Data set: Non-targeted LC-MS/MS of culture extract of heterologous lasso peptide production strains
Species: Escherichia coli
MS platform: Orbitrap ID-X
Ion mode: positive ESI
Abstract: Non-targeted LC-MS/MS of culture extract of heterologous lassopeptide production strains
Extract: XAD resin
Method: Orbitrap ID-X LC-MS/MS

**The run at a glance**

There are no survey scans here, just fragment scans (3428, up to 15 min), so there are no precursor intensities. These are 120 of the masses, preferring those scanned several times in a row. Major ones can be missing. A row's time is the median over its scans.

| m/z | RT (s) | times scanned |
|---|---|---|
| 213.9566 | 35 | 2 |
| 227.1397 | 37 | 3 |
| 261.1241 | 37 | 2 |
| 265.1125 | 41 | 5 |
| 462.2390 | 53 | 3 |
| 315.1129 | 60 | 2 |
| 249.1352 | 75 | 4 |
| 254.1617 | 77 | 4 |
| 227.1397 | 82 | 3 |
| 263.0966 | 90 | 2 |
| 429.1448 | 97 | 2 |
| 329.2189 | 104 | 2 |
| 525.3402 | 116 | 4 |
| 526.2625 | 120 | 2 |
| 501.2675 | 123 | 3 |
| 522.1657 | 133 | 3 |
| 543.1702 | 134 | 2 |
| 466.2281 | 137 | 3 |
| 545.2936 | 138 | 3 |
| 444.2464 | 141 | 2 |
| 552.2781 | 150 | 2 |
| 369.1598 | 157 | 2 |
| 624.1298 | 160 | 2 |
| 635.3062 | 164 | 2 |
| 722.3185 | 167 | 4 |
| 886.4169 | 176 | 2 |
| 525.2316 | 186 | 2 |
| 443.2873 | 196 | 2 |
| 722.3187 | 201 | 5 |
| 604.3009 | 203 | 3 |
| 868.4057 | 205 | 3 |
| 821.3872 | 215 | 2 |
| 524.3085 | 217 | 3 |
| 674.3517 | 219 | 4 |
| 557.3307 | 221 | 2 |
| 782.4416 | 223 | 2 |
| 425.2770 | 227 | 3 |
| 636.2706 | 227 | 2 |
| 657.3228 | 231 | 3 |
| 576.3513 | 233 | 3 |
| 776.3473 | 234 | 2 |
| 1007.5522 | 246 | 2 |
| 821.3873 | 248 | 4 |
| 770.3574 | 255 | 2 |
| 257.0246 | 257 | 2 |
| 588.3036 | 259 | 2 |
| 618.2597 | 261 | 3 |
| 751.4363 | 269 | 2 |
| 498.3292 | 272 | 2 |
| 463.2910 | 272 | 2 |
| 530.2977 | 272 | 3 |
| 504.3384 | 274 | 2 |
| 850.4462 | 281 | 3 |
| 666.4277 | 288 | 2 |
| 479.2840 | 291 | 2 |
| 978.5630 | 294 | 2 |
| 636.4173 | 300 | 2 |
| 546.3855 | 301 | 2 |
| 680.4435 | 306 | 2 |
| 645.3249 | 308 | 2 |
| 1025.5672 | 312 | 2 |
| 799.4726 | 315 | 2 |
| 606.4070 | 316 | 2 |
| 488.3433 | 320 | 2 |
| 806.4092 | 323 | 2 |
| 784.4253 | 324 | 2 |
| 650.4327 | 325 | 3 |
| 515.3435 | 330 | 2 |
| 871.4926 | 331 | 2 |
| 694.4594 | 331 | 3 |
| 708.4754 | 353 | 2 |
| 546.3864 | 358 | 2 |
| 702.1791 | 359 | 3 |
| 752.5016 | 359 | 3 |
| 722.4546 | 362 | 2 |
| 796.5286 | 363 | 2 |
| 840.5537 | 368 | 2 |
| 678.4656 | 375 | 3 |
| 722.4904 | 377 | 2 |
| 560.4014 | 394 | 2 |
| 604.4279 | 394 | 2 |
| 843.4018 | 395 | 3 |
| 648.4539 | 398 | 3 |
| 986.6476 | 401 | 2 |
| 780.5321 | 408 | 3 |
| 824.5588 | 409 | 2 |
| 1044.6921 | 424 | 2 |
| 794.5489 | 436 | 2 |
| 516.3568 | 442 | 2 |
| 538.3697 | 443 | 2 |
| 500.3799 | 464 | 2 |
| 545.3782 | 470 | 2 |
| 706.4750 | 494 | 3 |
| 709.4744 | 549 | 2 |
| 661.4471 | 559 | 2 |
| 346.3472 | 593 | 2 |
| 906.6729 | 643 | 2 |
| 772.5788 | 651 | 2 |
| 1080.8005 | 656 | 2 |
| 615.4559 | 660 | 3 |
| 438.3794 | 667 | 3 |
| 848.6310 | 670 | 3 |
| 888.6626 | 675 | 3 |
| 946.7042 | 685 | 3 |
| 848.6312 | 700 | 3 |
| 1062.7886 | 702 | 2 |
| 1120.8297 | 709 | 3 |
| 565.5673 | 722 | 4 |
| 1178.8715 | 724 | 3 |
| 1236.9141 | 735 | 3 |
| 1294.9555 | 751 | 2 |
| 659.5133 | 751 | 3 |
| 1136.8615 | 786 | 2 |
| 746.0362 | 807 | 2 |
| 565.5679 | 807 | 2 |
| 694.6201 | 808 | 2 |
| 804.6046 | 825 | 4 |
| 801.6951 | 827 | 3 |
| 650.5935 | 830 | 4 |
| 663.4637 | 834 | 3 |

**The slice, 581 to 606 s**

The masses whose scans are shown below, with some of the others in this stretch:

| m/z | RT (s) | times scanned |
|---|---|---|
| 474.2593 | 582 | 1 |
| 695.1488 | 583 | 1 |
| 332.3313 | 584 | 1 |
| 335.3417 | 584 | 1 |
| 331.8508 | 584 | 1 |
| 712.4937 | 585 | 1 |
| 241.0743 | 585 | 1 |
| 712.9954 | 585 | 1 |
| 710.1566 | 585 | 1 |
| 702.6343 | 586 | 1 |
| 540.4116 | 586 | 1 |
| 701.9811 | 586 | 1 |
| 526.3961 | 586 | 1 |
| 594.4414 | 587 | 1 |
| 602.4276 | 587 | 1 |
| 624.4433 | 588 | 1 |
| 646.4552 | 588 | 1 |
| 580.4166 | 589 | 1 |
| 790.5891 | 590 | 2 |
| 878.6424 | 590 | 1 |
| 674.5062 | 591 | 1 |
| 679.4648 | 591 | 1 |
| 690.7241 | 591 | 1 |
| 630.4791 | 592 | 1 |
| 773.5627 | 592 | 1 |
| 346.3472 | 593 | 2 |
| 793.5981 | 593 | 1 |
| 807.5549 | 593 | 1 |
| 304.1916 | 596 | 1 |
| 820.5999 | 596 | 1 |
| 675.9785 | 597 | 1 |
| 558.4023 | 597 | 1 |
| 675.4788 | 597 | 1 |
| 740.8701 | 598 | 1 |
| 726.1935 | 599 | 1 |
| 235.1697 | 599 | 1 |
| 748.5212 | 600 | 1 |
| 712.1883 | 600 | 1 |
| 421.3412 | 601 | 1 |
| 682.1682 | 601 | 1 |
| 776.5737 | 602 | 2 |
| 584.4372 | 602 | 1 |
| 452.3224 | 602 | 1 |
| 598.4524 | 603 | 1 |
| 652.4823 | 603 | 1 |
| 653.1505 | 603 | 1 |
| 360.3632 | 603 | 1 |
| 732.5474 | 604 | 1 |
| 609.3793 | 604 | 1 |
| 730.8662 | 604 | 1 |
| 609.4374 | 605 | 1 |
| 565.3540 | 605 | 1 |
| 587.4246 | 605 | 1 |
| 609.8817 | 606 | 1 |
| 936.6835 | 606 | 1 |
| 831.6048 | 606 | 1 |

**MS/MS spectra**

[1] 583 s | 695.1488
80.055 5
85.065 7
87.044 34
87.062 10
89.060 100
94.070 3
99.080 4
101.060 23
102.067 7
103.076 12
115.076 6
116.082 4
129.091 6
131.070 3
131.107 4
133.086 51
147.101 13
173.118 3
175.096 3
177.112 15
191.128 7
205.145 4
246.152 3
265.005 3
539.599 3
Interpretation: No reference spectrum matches. No formula scored well. By mass alone: 147.101 C7H15O3+, 129.091 C7H13O2+, 115.076 C6H11O2+, 103.076 C5H11O2+, 101.060 C5H9O2+, 89.060 C4H9O2+, 87.044 C4H7O2+, 85.065 C5H9O+.

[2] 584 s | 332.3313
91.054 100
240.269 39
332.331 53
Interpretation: Benzyl-dimethyl-tetradecylammonium, CCCCCCCCCCCCCC[N+](C)(C)Cc1ccccc1 or a close isomer (C23H42N, [M]+). Likely class: Benzene and substituted derivatives.
Fragment ions: 332.331 precursor; 240.269 C16H34N+; 91.054 C7H7+

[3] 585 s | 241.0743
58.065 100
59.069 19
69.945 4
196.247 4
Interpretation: Likely formula C11H13ClN2O2 ([M+H]+, ion C11H14ClN2O2+).
Fragment ions: 58.065 C3H8N+

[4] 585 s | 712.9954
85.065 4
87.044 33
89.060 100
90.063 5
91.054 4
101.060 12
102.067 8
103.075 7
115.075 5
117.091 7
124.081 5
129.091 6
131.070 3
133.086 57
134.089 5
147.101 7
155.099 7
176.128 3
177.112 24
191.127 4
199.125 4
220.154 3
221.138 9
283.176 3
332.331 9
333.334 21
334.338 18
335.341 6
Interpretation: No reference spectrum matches. No formula scored well. By mass alone: 147.101 C7H15O3+, 129.091 C7H13O2+, 117.091 C6H13O2+, 115.075 C6H11O2+, 103.075 C5H11O2+, 101.060 C5H9O2+, 89.060 C4H9O2+, 87.044 C4H7O2+.

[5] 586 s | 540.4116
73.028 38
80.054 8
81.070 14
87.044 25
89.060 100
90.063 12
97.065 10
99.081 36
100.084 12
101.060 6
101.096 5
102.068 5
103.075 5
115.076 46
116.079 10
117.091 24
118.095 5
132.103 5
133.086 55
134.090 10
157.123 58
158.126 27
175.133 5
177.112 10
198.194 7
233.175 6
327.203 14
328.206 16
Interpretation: Likely formula C27H54O9 ([M+NH4]+, ion C27H58NO9+). Likely class: Carboxylic acids and derivatives. A better scan would help confirm this.
Ranked candidates for C27H54O9 [M+NH4]+: CCCCCCCCCCCCCOCCOCCOCCOCCOCCOCCOCC(=O)O 0.25; CCCCCCCCCCCCCOC(=O)COCCOCCOCCOCCOCCOCCO (in silico) 0.03; other 0.72
Fragment ions: 233.175 C12H25O4+; 177.112 C8H17O4+; 175.133 C9H19O3+; 157.123 C9H17O2+; 117.091 C6H13O2+; 115.076 C6H11O2+; 103.075 C5H11O2+; 101.096 C6H13O+; 101.060 C5H9O2+; 99.081 C6H11O+; 97.065 C6H9O+; 89.060 C4H9O2+; 87.044 C4H7O2+; 81.070 C6H9+; 73.028 C3H5O2+

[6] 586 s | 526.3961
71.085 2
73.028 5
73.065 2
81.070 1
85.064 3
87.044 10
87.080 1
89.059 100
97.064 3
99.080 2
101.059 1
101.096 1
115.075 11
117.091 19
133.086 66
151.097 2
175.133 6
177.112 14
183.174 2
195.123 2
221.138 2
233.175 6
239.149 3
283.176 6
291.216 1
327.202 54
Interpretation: Ion formula probably C26H56NO9+. The call may need more than this one scan.
Ranked candidates for C26H52O9 [M+NH4]+: CCCCCCCCCCCCOCCOCCOCCOCCOCCOCCOCC(=O)O 0.11; CCCCCCCCOCCOCCOCCOCCOCCOCCOCC(=O)OC(C)(C)C 0.04; CCCCCCCCCCCCOC(=O)COCCOCCOCCOCCOCCOCCO (in silico) 0.03; other 0.82
Fragment ions: 327.202 C14H31O8+; 283.176 C12H27O7+; 233.175 C12H25O4+; 177.112 C8H17O4+; 175.133 C9H19O3+; 117.091 C6H13O2+; 115.075 C6H11O2+; 89.059 C4H9O2+; 87.044 C4H7O2+; 73.028 C3H5O2+

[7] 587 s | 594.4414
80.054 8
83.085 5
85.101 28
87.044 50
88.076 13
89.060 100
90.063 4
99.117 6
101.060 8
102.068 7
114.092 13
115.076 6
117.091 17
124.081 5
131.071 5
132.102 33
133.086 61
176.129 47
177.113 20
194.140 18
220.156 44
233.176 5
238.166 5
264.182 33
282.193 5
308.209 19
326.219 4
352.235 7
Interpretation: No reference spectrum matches. No formula scored well. By mass alone: 132.102 C6H14NO2+, 131.071 C6H11O3+, 117.091 C6H13O2+, 115.076 C6H11O2+, 114.092 C6H12NO+, 101.060 C5H9O2+, 99.117 C7H15+, 89.060 C4H9O2+, 88.076 C4H10NO+, 87.044 C4H7O2+, 85.101 C6H13+.

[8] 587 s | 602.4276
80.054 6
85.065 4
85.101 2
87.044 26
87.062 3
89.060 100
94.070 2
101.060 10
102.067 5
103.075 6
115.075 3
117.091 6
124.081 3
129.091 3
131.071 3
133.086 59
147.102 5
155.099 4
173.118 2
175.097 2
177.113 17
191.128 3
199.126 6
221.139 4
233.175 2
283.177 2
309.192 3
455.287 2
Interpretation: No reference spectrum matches. Tentative formulas, best first: C32H60NO9+, score 0.72. Assuming C32H60NO9+: fragment formulas: 147.102 C7H15O3+, 117.091 C6H13O2+, 103.075 C5H11O2+, 101.060 C5H9O2+, 87.044 C4H7O2+.

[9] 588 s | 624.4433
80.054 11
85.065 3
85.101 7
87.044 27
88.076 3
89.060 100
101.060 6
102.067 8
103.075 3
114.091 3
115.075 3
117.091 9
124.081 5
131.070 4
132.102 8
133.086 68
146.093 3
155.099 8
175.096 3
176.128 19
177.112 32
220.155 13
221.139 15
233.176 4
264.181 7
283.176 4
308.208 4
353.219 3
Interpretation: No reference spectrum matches. No formula scored well. By mass alone: 132.102 C6H14NO2+, 117.091 C6H13O2+, 101.060 C5H9O2+, 89.060 C4H9O2+, 87.044 C4H7O2+, 85.101 C6H13+.

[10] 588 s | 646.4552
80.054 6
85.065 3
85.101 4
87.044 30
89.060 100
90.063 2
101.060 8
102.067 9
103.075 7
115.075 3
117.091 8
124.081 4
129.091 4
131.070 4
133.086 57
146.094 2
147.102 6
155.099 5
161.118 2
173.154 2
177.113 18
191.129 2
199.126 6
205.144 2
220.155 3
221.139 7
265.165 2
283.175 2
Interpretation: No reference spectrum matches. Tentative formulas, best first: C34H64NO10+, score 0.31. By mass alone: 147.102 C7H15O3+, 117.091 C6H13O2+, 103.075 C5H11O2+, 101.060 C5H9O2+, 89.060 C4H9O2+, 87.044 C4H7O2+.

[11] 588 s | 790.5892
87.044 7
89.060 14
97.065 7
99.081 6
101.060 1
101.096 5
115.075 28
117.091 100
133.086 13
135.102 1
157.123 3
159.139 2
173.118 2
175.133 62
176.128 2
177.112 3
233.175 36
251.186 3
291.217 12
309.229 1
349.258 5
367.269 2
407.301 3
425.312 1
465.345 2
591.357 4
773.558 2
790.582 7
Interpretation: Tentatively CC(O)COC(C)COC(C)COC(C)COC(C)COC(C)COC(C)COC(C)COC(C)COC(C)COC(C)COC(C)COC(C)CO (C39H80O14, [M+NH4]+). Likely class: Organooxygen compounds.
Ranked candidates for C39H80O14 [M+NH4]+: CC(O)COC(C)COC(C)COC(C)COC(C)COC(C)COC(C)COC(C)COC(C)COC(C)COC(C)COC(C)COC(C)CO 0.54; other 0.46
Fragment ions: 790.582 precursor; 349.258 C18H37O6+; 291.217 C15H31O5+; 233.175 C12H25O4+; 175.133 C9H19O3+; 117.091 C6H13O2+; 115.075 C6H11O2+; 101.096 C6H13O+; 99.081 C6H11O+; 97.065 C6H9O+; 89.060 C4H9O2+; 87.044 C4H7O2+

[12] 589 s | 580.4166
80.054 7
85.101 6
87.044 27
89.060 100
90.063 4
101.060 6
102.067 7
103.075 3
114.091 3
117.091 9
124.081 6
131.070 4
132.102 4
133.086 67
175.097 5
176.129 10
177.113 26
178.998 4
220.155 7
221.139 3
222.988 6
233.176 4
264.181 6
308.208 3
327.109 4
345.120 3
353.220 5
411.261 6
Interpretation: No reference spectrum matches. No formula scored well. By mass alone: 117.091 C6H13O2+, 101.060 C5H9O2+, 89.060 C4H9O2+, 87.044 C4H7O2+, 85.101 C6H13+.

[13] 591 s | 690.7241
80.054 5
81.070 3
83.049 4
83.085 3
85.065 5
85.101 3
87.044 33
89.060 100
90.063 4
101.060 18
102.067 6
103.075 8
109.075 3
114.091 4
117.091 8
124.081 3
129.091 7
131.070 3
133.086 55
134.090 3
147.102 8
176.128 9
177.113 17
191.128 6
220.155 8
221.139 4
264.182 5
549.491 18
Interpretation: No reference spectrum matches. No formula scored well. By mass alone: 147.102 C7H15O3+, 129.091 C7H13O2+, 117.091 C6H13O2+, 103.075 C5H11O2+, 101.060 C5H9O2+, 89.060 C4H9O2+, 87.044 C4H7O2+.

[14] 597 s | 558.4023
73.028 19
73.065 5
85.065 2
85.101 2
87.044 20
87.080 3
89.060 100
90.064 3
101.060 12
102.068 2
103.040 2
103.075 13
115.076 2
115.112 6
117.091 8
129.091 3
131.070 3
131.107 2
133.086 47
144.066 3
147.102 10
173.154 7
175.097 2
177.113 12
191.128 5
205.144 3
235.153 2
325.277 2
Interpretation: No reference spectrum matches. Tentative formulas, best first: C30H56NO8+, score 0.47. By mass alone: 173.154 C10H21O2+, 147.102 C7H15O3+, 117.091 C6H13O2+, 115.112 C7H15O+, 103.075 C5H11O2+, 101.060 C5H9O2+, 89.060 C4H9O2+, 87.044 C4H7O2+, 73.065 C4H9O+, 73.028 C3H5O2+.

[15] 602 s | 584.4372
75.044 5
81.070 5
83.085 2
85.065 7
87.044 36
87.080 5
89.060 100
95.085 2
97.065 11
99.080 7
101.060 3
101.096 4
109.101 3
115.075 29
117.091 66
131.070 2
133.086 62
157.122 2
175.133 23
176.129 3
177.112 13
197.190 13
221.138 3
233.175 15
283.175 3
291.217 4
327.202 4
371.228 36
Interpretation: Likely formula C29H58O10 ([M+NH4]+, ion C29H62NO10+).
Fragment ions: 371.228 C16H35O9+; 233.175 C12H25O4+; 197.190 C13H25O+; 177.112 C8H17O4+; 175.133 C9H19O3+; 117.091 C6H13O2+; 115.075 C6H11O2+; 101.096 C6H13O+; 99.080 C6H11O+; 97.065 C6H9O+; 89.060 C4H9O2+; 87.080 C5H11O+; 87.044 C4H7O2+; 85.065 C5H9O+; 81.070 C6H9+; 75.044 C3H7O2+

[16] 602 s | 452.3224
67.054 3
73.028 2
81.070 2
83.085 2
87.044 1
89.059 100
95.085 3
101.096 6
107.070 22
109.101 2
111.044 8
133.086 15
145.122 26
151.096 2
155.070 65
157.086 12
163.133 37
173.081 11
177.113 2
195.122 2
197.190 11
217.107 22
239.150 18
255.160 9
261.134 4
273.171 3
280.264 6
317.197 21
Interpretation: Likely Bis[2-(2-butoxyethoxy)ethyl] hexandioate, CCCCOCCOCCOC(=O)CCCCC(=O)OCCOCCOCCCC (C22H42O8, [M+NH4]+).
Ranked candidates for C22H42O8 [M+NH4]+: Bis[2-(2-butoxyethoxy)ethyl] hexandioate, CCCCOCCOCCOC(=O)CCCCC(=O)OCCOCCOCCCC 0.71; other 0.29
Fragment ions: 239.150 C10H23O6+; 217.107 C10H17O5+; 197.190 C13H25O+; 173.081 C8H13O4+; 163.133 C8H19O3+; 157.086 C8H13O3+; 155.070 C8H11O3+; 145.122 C8H17O2+; 111.044 C6H7O2+; 107.070 C4H11O3+; 101.096 C6H13O+; 89.059 C4H9O2+

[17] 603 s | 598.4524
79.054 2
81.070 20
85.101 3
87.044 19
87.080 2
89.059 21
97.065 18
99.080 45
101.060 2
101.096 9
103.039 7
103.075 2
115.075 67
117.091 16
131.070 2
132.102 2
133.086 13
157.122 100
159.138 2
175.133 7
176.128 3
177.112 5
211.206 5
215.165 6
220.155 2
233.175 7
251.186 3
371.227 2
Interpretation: Likely formula C30H60O10 ([M+NH4]+, ion C30H64NO10+).
Ranked candidates for C30H60O10 [M+NH4]+: C=CCOCC(C)OCC(C)OCC(C)OCC(C)OCC(C)OCC(C)OCC(C)OCC(C)OCC(C)O (in silico) 0.16; C=CCOC(C)COC(C)COC(C)COC(C)COC(C)COC(C)COC(C)COC(C)COC(C)CO (in silico) 0.04; 1,5,9,13,17,21,25,29,33,37-decaoxacyclotetracontane, C1COCCCOCCCOCCCOCCCOCCCOCCCOCCCOCCCOCCCOC1 0.03; other 0.77
Fragment ions: 233.175 C12H25O4+; 215.165 C12H23O3+; 211.206 C14H27O+; 177.112 C8H17O4+; 175.133 C9H19O3+; 157.122 C9H17O2+; 117.091 C6H13O2+; 115.075 C6H11O2+; 103.039 C4H7O3+; 101.096 C6H13O+; 99.080 C6H11O+; 97.065 C6H9O+; 89.059 C4H9O2+; 87.044 C4H7O2+; 81.070 C6H9+

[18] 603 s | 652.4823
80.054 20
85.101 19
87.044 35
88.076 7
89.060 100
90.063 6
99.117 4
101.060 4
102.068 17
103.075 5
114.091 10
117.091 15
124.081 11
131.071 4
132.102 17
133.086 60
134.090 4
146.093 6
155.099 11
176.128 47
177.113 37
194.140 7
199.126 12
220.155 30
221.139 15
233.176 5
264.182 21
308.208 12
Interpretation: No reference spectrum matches. No formula scored well. By mass alone: 132.102 C6H14NO2+, 117.091 C6H13O2+, 114.091 C6H12NO+, 89.060 C4H9O2+, 88.076 C4H10NO+, 87.044 C4H7O2+, 85.101 C6H13+.

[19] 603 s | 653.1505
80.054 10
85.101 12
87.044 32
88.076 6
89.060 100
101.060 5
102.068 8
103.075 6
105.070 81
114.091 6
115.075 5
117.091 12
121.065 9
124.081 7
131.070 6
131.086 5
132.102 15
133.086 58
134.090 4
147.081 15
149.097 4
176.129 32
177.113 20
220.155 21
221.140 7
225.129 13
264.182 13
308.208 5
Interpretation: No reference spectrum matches. No formula scored well. By mass alone: 132.102 C6H14NO2+, 131.086 C10H11+, 131.070 C6H11O3+, 121.065 C8H9O+, 117.091 C6H13O2+, 115.075 C6H11O2+, 114.091 C6H12NO+, 105.070 C8H9+, 103.075 C5H11O2+, 101.060 C5H9O2+, 89.060 C4H9O2+, 88.076 C4H10NO+, 87.044 C4H7O2+, 85.101 C6H13+.

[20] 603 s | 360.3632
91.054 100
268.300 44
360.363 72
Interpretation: Cetalkonium, CCCCCCCCCCCCCCCC[N+](C)(C)Cc1ccccc1 or a close isomer (C25H46N, [M]+). Likely class: Benzene and substituted derivatives.
Fragment ions: 360.363 precursor; 268.300 C18H38N+; 91.054 C7H7+

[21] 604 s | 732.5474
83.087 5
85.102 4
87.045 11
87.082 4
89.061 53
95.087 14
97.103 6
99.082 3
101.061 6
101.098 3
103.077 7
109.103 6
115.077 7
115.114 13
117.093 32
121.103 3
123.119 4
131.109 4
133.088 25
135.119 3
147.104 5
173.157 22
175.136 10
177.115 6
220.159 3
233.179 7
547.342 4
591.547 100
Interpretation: Ion formula probably C36H78NO13+. A better scan would help confirm this.

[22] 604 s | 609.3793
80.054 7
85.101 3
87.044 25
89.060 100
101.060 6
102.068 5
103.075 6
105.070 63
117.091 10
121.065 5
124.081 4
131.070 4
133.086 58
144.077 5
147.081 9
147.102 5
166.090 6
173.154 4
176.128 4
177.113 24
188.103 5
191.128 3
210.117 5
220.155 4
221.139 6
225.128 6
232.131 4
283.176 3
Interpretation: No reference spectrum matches. No formula scored well. By mass alone: 117.091 C6H13O2+, 105.070 C8H9+, 103.075 C5H11O2+, 101.060 C5H9O2+, 89.060 C4H9O2+, 87.044 C4H7O2+.

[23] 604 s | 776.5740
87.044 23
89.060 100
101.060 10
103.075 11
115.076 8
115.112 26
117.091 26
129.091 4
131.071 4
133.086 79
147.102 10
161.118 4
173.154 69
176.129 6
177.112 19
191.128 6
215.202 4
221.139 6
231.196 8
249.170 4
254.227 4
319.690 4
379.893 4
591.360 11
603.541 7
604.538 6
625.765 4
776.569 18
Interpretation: Ion formula probably C38H82NO14+. The call may need more than this one scan.
Ranked candidates for C38H78O14 [M+NH4]+: CCCCCCCCCCCCOCCOCCOCCOCCOCCOCCOCCOCCOCCOCCOCCOCCOCCO 0.20; other 0.80
Fragment ions: 776.569 precursor; 591.360 C26H55O14+; 231.196 C13H27O3+; 221.139 C10H21O5+; 191.128 C9H19O4+; 177.112 C8H17O4+; 176.129 C8H18NO3+; 173.154 C10H21O2+; 161.118 C8H17O3+; 147.102 C7H15O3+; 117.091 C6H13O2+; 115.112 C7H15O+; 115.076 C6H11O2+; 103.075 C5H11O2+; 101.060 C5H9O2+; 89.060 C4H9O2+; 87.044 C4H7O2+

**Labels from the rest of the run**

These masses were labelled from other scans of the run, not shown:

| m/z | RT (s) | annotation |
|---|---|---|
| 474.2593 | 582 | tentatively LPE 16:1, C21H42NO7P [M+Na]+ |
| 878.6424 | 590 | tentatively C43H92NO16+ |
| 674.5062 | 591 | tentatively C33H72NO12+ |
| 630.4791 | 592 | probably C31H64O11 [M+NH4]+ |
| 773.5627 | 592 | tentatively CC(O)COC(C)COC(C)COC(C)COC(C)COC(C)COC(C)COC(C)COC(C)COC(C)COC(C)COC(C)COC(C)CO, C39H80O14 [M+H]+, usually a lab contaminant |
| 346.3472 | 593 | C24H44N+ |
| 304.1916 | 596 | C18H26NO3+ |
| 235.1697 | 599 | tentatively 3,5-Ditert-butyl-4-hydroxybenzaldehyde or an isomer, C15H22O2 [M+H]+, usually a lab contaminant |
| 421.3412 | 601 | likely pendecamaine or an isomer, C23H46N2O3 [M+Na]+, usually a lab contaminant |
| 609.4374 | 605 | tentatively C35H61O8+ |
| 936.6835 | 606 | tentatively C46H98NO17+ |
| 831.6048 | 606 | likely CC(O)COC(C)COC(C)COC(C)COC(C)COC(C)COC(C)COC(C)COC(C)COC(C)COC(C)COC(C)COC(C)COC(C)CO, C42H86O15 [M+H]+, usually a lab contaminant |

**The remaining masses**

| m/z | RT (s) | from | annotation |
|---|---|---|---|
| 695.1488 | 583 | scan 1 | unassigned |
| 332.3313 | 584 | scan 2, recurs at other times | Benzyl-dimethyl-tetradecylammonium or an isomer, C23H42N [M]+, usually a lab contaminant (perhaps background, or a peak's tail) |
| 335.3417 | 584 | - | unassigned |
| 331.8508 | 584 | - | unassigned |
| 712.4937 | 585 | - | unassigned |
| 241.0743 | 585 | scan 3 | probably C11H13ClN2O2 [M+H]+ |
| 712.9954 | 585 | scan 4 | unassigned |
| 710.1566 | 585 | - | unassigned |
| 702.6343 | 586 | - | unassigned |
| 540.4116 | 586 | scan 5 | probably C27H54O9 [M+NH4]+ |
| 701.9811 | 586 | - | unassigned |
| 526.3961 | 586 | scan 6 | tentatively C26H56NO9+ |
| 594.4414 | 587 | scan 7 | unassigned |
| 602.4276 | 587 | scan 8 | unassigned |
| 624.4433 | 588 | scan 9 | unassigned |
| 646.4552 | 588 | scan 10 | unassigned |
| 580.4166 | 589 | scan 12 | unassigned |
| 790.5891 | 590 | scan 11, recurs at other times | tentatively CC(O)COC(C)COC(C)COC(C)COC(C)COC(C)COC(C)COC(C)COC(C)COC(C)COC(C)COC(C)COC(C)CO, C39H80O14 [M+NH4]+, usually a lab contaminant (perhaps background, or a peak's tail) |
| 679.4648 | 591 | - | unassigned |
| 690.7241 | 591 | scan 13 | unassigned |
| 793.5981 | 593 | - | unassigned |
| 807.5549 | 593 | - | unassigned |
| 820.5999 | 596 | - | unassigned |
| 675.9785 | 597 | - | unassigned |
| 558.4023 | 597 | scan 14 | unassigned |
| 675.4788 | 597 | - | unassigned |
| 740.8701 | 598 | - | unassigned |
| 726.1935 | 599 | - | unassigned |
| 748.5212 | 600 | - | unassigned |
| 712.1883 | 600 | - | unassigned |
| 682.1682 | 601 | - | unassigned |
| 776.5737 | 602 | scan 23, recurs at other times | tentatively C38H82NO14+ (perhaps background, or a peak's tail) |
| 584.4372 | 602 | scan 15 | probably C29H58O10 [M+NH4]+ |
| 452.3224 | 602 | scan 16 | likely Bis[2-(2-butoxyethoxy)ethyl] hexandioate, C22H42O8 [M+NH4]+, usually a lab contaminant |
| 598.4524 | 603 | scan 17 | probably C30H60O10 [M+NH4]+ |
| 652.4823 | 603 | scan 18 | unassigned |
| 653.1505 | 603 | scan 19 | unassigned |
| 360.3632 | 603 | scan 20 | Cetalkonium or an isomer, C25H46N [M]+, usually a lab contaminant |
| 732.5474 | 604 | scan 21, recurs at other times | tentatively C36H78NO13+ (perhaps background, or a peak's tail) |
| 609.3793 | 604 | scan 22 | unassigned |
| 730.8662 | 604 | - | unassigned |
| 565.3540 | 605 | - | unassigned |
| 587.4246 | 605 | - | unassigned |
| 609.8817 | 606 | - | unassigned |